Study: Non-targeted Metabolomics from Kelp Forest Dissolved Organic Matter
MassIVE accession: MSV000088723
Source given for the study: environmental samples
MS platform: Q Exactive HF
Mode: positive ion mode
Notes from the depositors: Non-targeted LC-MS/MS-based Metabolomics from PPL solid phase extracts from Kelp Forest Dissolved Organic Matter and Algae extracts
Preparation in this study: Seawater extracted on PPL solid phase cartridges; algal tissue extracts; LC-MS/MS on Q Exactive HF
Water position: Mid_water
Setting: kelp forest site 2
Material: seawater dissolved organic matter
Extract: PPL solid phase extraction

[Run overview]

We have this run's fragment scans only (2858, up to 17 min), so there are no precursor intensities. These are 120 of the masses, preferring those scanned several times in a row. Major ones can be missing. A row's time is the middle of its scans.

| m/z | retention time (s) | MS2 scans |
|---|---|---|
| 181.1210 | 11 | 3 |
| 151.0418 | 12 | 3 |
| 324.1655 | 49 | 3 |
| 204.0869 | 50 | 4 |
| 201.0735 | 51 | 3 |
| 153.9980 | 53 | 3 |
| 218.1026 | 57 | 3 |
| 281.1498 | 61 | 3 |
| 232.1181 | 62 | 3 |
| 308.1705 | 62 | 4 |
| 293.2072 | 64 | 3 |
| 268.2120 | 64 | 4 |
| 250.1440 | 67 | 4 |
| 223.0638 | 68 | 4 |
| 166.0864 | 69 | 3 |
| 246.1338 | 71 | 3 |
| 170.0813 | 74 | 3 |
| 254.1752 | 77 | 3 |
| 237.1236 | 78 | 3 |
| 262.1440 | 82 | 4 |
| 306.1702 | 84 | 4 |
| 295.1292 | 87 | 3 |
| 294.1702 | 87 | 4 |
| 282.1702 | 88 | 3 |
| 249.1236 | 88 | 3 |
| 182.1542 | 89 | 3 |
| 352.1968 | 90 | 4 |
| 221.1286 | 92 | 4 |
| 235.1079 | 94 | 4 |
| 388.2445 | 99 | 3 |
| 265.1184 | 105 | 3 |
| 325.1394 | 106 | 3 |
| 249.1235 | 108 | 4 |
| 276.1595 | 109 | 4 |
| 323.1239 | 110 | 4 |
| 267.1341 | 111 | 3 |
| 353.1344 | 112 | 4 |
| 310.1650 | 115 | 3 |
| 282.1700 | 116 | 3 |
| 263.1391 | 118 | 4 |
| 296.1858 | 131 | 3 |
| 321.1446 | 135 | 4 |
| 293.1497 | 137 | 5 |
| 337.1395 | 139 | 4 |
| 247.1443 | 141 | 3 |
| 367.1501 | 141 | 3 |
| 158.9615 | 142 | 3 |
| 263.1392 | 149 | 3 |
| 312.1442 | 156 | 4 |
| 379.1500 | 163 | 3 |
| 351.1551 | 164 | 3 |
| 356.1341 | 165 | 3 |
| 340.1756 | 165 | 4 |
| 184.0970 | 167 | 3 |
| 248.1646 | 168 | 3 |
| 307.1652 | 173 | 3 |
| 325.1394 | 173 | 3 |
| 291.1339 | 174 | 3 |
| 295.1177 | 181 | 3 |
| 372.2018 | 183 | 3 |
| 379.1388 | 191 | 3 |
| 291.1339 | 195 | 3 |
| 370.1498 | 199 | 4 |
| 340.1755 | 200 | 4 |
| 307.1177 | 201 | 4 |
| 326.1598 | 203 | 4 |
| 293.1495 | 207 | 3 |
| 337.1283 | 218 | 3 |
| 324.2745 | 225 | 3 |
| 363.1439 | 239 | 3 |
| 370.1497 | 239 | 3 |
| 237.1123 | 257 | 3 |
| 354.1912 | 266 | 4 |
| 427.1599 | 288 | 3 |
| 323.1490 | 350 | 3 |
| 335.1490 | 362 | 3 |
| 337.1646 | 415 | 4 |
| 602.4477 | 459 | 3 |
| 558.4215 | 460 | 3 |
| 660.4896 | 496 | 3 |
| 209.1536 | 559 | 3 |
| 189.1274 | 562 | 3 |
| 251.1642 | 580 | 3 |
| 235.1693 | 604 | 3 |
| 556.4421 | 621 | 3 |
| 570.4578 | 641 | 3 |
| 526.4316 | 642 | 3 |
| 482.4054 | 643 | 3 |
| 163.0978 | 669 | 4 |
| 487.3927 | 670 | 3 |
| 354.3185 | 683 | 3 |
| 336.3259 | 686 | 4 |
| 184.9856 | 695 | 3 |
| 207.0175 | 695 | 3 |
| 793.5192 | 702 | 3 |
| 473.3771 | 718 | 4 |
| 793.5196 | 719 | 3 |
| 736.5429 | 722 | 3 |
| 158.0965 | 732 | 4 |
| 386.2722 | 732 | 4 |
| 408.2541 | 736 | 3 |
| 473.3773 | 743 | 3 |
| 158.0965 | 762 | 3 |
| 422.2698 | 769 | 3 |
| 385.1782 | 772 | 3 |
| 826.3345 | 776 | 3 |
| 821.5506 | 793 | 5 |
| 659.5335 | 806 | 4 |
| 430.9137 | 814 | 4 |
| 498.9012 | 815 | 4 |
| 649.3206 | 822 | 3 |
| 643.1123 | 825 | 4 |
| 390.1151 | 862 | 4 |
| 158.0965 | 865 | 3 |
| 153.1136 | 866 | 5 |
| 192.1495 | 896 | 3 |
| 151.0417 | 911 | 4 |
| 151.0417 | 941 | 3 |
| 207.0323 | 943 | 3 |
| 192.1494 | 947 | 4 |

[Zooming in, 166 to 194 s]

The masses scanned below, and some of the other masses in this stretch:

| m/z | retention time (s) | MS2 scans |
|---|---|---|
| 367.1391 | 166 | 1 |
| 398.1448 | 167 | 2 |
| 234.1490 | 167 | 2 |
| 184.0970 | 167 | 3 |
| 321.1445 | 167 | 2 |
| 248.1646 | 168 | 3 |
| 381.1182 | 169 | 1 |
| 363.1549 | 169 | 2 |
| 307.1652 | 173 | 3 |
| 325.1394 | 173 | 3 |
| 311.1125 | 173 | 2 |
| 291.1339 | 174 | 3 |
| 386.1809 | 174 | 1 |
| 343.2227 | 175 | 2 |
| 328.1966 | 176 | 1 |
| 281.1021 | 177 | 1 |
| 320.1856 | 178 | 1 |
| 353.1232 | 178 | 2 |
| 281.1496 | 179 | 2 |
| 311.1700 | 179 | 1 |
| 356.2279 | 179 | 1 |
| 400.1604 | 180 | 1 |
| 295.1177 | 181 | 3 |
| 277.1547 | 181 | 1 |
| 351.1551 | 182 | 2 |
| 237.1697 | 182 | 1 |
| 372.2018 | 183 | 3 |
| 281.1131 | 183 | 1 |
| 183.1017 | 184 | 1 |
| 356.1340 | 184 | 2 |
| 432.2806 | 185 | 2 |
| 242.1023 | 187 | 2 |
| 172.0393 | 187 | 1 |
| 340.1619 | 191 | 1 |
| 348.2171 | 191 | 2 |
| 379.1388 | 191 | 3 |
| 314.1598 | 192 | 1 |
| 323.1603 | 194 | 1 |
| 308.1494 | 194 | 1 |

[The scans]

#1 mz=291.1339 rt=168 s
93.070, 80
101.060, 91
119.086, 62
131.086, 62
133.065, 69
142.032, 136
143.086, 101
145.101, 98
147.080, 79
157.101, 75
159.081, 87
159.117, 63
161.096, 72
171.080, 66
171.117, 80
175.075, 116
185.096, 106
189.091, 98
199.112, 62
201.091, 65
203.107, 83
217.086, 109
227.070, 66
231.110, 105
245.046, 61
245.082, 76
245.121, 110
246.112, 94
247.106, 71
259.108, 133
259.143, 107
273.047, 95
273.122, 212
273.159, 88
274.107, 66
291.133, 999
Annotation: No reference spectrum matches. Formula: undetermined. Precursor loses CH4O to 259.108, CH3NO to 246.112. By mass alone: 171.117 C13H15+, 159.081 C11H11O+, 145.101 C11H13+, 143.086 C11H11+, 133.065 C9H9O+, 131.086 C10H11+, 119.086 C9H11+, 101.060 C5H9O2+, 93.070 C7H9+.

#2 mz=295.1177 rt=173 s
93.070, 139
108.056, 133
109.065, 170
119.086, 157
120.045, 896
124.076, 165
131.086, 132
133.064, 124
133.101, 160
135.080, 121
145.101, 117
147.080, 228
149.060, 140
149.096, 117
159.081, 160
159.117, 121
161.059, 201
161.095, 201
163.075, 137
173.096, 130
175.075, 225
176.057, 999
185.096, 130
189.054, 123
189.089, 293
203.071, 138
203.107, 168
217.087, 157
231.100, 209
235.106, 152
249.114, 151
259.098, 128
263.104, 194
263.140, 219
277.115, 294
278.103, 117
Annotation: Ion formula C15H19O6+; adduct and structure open. A better scan would help confirm this.

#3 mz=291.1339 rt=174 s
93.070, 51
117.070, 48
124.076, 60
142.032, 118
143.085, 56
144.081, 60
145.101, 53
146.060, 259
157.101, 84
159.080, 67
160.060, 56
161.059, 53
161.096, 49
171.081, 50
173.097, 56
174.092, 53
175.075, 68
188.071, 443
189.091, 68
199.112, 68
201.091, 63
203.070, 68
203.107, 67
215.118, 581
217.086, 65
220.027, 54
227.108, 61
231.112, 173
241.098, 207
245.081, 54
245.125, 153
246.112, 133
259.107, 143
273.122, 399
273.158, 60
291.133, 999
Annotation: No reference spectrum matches. Formula: undetermined. Precursor loses CH4O to 259.107, CH3NO to 246.112. By mass alone: 171.081 C12H11O+, 146.060 C9H8NO+, 145.101 C11H13+, 144.081 C10H10N+, 124.076 C7H10NO+, 117.070 C9H9+, 93.070 C7H9+.

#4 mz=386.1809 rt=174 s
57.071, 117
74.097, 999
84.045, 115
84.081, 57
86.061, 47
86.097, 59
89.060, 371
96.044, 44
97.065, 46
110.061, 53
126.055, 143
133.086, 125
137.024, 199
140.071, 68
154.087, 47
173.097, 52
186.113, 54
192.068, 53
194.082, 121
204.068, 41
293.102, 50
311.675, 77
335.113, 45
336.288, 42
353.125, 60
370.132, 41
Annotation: Ion formula probably C18H28NO8+.
Assigned peaks:
- 293.102 C15H17O6+
- 194.082 C10H12NO3+
- 186.113 C9H16NO3+
- 173.097 C12H13O+
- 154.087 C8H12NO2+
- 140.071 C7H10NO2+
- 137.024 C7H5O3+
- 133.086 C6H13O3+
- 126.055 C6H8NO2+
- 110.061 C6H8NO+
- 97.065 C6H9O+
- 96.044 C5H6NO+
- 89.060 C4H9O2+
- 86.097 C5H12N+
- 86.061 C4H8NO+
- 84.081 C5H10N+
- 84.045 C4H6NO+
- 74.097 C4H12N+
- 57.071 C4H9+

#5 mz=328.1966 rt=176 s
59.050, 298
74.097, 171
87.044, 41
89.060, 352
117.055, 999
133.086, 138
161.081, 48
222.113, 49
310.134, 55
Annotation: Tentatively COC(=O)COCCOCCOCCOCCOCCO (C13H26O8, [M+NH4]+).
Assigned peaks:
- 161.081 C7H13O4+
- 133.086 C6H13O3+
- 117.055 C5H9O3+
- 89.060 C4H9O2+
- 87.044 C4H7O2+
- 59.050 C3H7O+
Ranked candidates for C13H26O8 [M+NH4]+:
- COC(=O)COCCOCCOCCOCCOCCO: 69%
- something else: 31%

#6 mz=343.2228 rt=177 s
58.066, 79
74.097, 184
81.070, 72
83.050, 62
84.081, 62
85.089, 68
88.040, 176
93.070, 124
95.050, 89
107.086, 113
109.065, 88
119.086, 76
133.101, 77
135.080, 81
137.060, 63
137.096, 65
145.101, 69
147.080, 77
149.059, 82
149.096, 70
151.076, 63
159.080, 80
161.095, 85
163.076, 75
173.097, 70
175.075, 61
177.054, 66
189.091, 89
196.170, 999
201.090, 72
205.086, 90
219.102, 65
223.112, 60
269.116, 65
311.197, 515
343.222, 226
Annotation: Ion formula probably C17H31N2O5+. This spectrum alone may not be enough to confirm it.
Assigned peaks:
- 343.222 precursor
- 311.197 C16H27N2O4+ loss of CH4O
- 196.170 C12H22NO+
- 177.054 C10H9O3+
- 175.075 C11H11O2+
- 173.097 C12H13O+
- 163.076 C10H11O2+
- 159.080 C11H11O+
- 151.076 C9H11O2+
- 149.096 C10H13O+
- 149.059 C9H9O2+
- 147.080 C10H11O+
- 145.101 C11H13+
- 137.096 C9H13O+
- 137.060 C8H9O2+
- 135.080 C9H11O+
- 133.101 C10H13+
- 119.086 C9H11+
- 109.065 C7H9O+
- 107.086 C8H11+
- 95.050 C6H7O+
- 93.070 C7H9+
- 88.040 C3H6NO2+
- 84.081 C5H10N+
- 83.050 C5H7O+
- 81.070 C6H9+
- 74.097 C4H12N+
- 58.066 C3H8N+

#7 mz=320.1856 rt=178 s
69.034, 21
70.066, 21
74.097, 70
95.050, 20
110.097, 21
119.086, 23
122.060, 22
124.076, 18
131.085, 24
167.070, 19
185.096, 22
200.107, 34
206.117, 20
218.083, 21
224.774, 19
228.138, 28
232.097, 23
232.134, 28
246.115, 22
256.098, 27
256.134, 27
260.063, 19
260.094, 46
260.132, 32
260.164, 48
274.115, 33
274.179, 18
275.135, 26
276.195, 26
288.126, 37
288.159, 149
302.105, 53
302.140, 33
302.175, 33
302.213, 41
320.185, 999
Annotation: Ion formula C18H26NO4+; adduct and structure open.
Assigned peaks:
- 320.185 precursor
- 302.175 C18H24NO3+ loss of H2O
- 288.159 C17H22NO3+ loss of CH4O
- 260.164 C16H22NO2+ loss of C2H4O2
- 256.134 C16H18NO2+
- 232.134 C14H18NO2+ loss of C4H8O2
- 232.097 C13H14NO3+ loss of C5H12O
- 228.138 C15H18NO+ loss of C3H8O3
- 200.107 C13H14NO+
- 185.096 C13H13O+
- 167.070 C9H11O3+
- 131.085 C10H11+
- 124.076 C7H10NO+
- 122.060 C7H8NO+
- 119.086 C9H11+
- 110.097 C7H12N+
- 95.050 C6H7O+
- 74.097 C4H12N+
- 70.066 C4H8N+
- 69.034 C4H5O+

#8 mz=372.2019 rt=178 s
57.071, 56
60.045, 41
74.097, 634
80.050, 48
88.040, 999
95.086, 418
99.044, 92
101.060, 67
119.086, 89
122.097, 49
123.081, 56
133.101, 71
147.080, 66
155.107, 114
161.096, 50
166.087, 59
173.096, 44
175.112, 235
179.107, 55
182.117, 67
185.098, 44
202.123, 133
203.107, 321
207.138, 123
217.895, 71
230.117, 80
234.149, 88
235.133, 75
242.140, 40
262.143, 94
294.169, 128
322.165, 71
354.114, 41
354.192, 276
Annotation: Ion formula probably C18H30NO7+.
Assigned peaks:
- 354.192 C18H28NO6+ loss of H2O
- 242.140 C12H20NO4+
- 234.149 C14H20NO2+
- 207.138 C13H19O2+
- 203.107 C13H15O2+
- 202.123 C13H16NO+
- 185.098 C13H13O+
- 182.117 C10H16NO2+
- 179.107 C11H15O2+
- 175.112 C12H15O+
- 173.096 C12H13O+
- 166.087 C9H12NO2+
- 161.096 C11H13O+
- 155.107 C9H15O2+
- 147.080 C10H11O+
- 133.101 C10H13+
- 123.081 C8H11O+
- 122.097 C8H12N+
- 119.086 C9H11+
- 101.060 C5H9O2+
- 99.044 C5H7O2+
- 95.086 C7H11+
- 88.040 C3H6NO2+
- 80.050 C5H6N+
- 74.097 C4H12N+
- 60.045 C2H6NO+
- 57.071 C4H9+

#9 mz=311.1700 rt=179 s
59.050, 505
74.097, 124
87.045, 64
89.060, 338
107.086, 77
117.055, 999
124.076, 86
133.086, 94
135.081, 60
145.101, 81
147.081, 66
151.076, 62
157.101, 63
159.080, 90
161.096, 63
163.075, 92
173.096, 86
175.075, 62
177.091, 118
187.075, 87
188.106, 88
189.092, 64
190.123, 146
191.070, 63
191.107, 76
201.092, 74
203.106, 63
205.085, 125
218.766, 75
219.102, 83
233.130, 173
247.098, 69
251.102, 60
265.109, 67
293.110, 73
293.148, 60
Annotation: Appears at about the same time as scan 5, and the two masses fit one molecule, C13H26O8, as [M+NH4]+ there and [M+H]+ here. That would make the ion C13H27O8+.
Assigned peaks:
- 191.107 C12H15O2+
- 177.091 C11H13O2+
- 161.096 C11H13O+
- 159.080 C11H11O+
- 157.101 C12H13+
- 151.076 C9H11O2+
- 147.081 C10H11O+
- 145.101 C11H13+
- 135.081 C9H11O+
- 133.086 C6H13O3+
- 117.055 C5H9O3+
- 107.086 C8H11+
- 89.060 C4H9O2+
- 87.045 C4H7O2+
- 59.050 C3H7O+
Ranked candidates for C13H26O8 [M+H]+:
- COC(=O)COCCOCCOCCOCCOCCO: 15%
- something else: 85%

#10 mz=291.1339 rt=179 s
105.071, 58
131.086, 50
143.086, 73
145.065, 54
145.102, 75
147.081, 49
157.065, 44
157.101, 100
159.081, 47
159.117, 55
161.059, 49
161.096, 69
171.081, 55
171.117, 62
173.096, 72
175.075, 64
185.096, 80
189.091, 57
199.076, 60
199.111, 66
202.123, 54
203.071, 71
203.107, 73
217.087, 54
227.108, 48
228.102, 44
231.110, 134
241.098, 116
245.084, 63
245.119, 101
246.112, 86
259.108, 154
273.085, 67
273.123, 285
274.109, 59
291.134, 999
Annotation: Ion formula C15H19N2O4+; adduct and structure open.
Assigned peaks:
- 291.134 precursor
- 274.109 C15H16NO4+ loss of NH3
- 259.108 C14H15N2O3+ loss of CH4O
- 241.098 C14H13N2O2+
- 228.102 C14H14NO2+ loss of CH5NO2
- 217.087 C13H13O3+ loss of C2H6N2O
- 203.107 C13H15O2+ loss of C2H4N2O2
- 203.071 C12H11O3+ loss of C3H8N2O
- 202.123 C13H16NO+ loss of C2H3NO3
- 199.076 C13H11O2+ loss of C2H8N2O2
- 189.091 C12H13O2+
- 185.096 C13H13O+
- 175.075 C11H11O2+
- 173.096 C12H13O+
- 171.117 C13H15+
- 171.081 C12H11O+
- 161.096 C11H13O+
- 159.117 C12H15+
- 159.081 C11H11O+
- 157.101 C12H13+
- 157.065 C11H9O+
- 147.081 C10H11O+
- 145.102 C11H13+
- 145.065 C10H9O+
- 143.086 C11H11+
- 131.086 C10H11+
- 105.071 C8H9+

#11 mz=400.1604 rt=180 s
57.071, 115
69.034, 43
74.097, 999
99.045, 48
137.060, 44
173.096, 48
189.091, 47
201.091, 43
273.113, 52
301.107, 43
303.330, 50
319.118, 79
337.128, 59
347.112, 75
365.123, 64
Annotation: Ion formula probably C18H26NO9+.
Assigned peaks:
- 319.118 C17H19O6+
- 301.107 C17H17O5+
- 273.113 C16H17O4+
- 201.091 C13H13O2+
- 189.091 C12H13O2+
- 173.096 C12H13O+
- 137.060 C8H9O2+
- 99.045 C5H7O2+
- 74.097 C4H12N+
- 69.034 C4H5O+
- 57.071 C4H9+

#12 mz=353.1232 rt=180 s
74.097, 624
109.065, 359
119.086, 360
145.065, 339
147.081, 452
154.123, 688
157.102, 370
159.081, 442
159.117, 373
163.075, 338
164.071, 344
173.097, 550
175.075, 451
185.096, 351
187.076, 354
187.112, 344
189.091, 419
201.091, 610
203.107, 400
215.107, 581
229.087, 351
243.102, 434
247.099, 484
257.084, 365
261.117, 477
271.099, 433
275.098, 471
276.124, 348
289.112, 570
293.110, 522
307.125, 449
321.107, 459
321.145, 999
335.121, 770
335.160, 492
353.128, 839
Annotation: Likely formula C17H20O8 ([M+H]+, ion C17H21O8+).
Assigned peaks:
- 353.128 precursor
- 243.102 C15H15O3+
- 229.087 C14H13O3+
- 215.107 C14H15O2+
- 203.107 C13H15O2+
- 201.091 C13H13O2+
- 189.091 C12H13O2+
- 187.112 C13H15O+
- 187.076 C12H11O2+
- 185.096 C13H13O+
- 175.075 C11H11O2+
- 173.097 C12H13O+
- 163.075 C10H11O2+
- 159.117 C12H15+
- 159.081 C11H11O+
- 157.102 C12H13+
- 147.081 C10H11O+
- 145.065 C10H9O+
- 119.086 C9H11+
- 109.065 C7H9O+

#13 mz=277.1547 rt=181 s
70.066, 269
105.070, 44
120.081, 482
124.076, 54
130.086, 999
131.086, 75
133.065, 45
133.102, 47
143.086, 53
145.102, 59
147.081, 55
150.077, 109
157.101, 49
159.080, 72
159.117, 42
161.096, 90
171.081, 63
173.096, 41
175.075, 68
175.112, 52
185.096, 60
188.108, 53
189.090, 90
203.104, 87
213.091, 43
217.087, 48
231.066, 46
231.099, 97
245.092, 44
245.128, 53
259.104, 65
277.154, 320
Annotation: Likely formula C15H20N2O3 ([M+H]+, ion C15H21N2O3+).
Assigned peaks:
- 277.154 precursor
- 217.087 C13H13O3+ loss of C2H8N2
- 213.091 C14H13O2+
- 188.108 C12H14NO+ loss of C3H7NO2
- 185.096 C13H13O+ loss of C2H8N2O2
- 175.112 C12H15O+
- 173.096 C12H13O+
- 171.081 C12H11O+
- 161.096 C11H13O+
- 159.117 C12H15+
- 159.080 C11H11O+
- 157.101 C12H13+
- 147.081 C10H11O+
- 145.102 C11H13+
- 143.086 C11H11+
- 133.102 C10H13+
- 133.065 C9H9O+
- 131.086 C10H11+
- 130.086 C6H12NO2+
- 124.076 C7H10NO+
- 120.081 C8H10N+
- 105.070 C8H9+
- 70.066 C4H8N+

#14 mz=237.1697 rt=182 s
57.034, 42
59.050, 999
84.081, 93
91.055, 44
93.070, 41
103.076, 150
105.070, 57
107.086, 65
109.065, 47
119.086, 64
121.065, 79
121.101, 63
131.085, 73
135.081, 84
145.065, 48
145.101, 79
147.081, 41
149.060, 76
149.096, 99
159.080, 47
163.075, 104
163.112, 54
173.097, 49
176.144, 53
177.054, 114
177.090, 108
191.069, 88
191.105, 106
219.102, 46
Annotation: Likely formula C11H24O5 ([M+H]+, ion C11H25O5+). Class: Organooxygen compounds.
Assigned peaks:
- 149.096 C10H13O+
- 135.081 C9H11O+
- 121.101 C9H13+
- 121.065 C8H9O+
- 119.086 C9H11+
- 109.065 C7H9O+
- 107.086 C8H11+
- 105.070 C8H9+
- 103.076 C5H11O2+
- 93.070 C7H9+
- 91.055 C7H7+
- 59.050 C3H7O+
- 57.034 C3H5O+

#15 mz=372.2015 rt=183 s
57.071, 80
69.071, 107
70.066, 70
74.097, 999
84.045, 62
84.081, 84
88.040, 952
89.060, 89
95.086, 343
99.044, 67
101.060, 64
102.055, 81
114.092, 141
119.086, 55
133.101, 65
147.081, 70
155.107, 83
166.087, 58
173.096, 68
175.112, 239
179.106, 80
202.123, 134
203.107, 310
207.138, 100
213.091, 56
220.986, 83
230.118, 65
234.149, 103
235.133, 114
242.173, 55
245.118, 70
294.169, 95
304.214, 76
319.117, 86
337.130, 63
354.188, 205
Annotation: Ion formula probably C18H30NO7+.
Assigned peaks:
- 245.118 C15H17O3+
- 234.149 C14H20NO2+
- 207.138 C13H19O2+
- 203.107 C13H15O2+
- 202.123 C13H16NO+
- 175.112 C12H15O+
- 173.096 C12H13O+
- 166.087 C9H12NO2+
- 155.107 C9H15O2+
- 147.081 C10H11O+
- 133.101 C10H13+
- 119.086 C9H11+
- 114.092 C6H12NO+
- 102.055 C4H8NO2+
- 101.060 C5H9O2+
- 99.044 C5H7O2+
- 95.086 C7H11+
- 89.060 C4H9O2+
- 88.040 C3H6NO2+
- 84.081 C5H10N+
- 84.045 C4H6NO+
- 74.097 C4H12N+
- 70.066 C4H8N+
- 69.071 C5H9+
- 57.071 C4H9+

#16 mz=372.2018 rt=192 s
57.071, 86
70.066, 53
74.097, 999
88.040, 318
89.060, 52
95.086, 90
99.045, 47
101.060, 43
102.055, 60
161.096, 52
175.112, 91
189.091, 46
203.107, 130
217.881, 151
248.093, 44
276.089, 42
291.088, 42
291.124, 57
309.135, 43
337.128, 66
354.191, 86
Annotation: Ion formula probably C18H30NO7+.
Assigned peaks:
- 309.135 C16H21O6+
- 291.124 C16H19O5+
- 203.107 C13H15O2+
- 189.091 C12H13O2+
- 175.112 C12H15O+
- 161.096 C11H13O+
- 102.055 C4H8NO2+
- 101.060 C5H9O2+
- 99.045 C5H7O2+
- 95.086 C7H11+
- 89.060 C4H9O2+
- 88.040 C3H6NO2+
- 74.097 C4H12N+
- 70.066 C4H8N+
- 57.071 C4H9+

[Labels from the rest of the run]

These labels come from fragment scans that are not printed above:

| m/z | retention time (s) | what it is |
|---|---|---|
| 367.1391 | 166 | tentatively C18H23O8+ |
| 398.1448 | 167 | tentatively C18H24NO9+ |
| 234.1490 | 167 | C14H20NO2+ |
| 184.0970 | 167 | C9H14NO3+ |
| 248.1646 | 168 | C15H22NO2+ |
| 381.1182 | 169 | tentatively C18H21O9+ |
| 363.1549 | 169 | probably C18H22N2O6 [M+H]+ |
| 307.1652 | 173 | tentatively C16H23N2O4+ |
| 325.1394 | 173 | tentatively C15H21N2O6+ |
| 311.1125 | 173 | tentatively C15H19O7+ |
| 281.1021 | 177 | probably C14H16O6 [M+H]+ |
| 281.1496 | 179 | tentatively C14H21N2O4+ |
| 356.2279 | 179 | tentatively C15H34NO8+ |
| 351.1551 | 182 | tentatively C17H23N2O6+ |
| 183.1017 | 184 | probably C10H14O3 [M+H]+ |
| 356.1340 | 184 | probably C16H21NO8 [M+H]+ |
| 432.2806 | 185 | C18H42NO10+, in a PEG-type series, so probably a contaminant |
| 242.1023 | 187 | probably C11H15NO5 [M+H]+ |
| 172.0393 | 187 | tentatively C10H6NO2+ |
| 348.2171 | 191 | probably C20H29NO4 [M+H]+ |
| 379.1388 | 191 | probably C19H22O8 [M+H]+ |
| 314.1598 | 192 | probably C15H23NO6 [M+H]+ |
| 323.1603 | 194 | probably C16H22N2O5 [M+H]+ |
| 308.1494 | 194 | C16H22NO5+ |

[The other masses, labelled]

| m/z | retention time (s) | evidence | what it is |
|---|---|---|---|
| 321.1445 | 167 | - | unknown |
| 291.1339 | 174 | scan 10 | C15H19N2O4+ |
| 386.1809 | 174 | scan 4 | tentatively C18H28NO8+ |
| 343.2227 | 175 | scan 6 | tentatively C17H31N2O5+ |
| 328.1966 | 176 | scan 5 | tentatively COC(=O)COCCOCCOCCOCCOCCO, C13H26O8 [M+NH4]+, usually a lab contaminant |
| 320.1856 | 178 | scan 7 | C18H26NO4+ |
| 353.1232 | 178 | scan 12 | probably C17H20O8 [M+H]+ |
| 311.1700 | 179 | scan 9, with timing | probably [M+H]+ of the molecule that gives 328.1966 (tentatively COC(=O)COCCOCCOCCOCCOCCO), usually a lab contaminant |
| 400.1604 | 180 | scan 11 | tentatively C18H26NO9+ |
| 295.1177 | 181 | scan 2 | probably C15H19O6+ |
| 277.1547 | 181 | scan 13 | probably C15H20N2O3 [M+H]+ |
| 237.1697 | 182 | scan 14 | probably C11H24O5 [M+H]+ |
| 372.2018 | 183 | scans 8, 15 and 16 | tentatively C18H30NO7+ |
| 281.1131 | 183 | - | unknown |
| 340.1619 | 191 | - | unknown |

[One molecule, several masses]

- At 176 s, 2 masses probably come from one molecule, tentatively COC(=O)COCCOCCOCCOCCOCCO (C13H26O8), usually a lab contaminant: 328.1966 [M+NH4]+ and 311.1700 [M+H]+.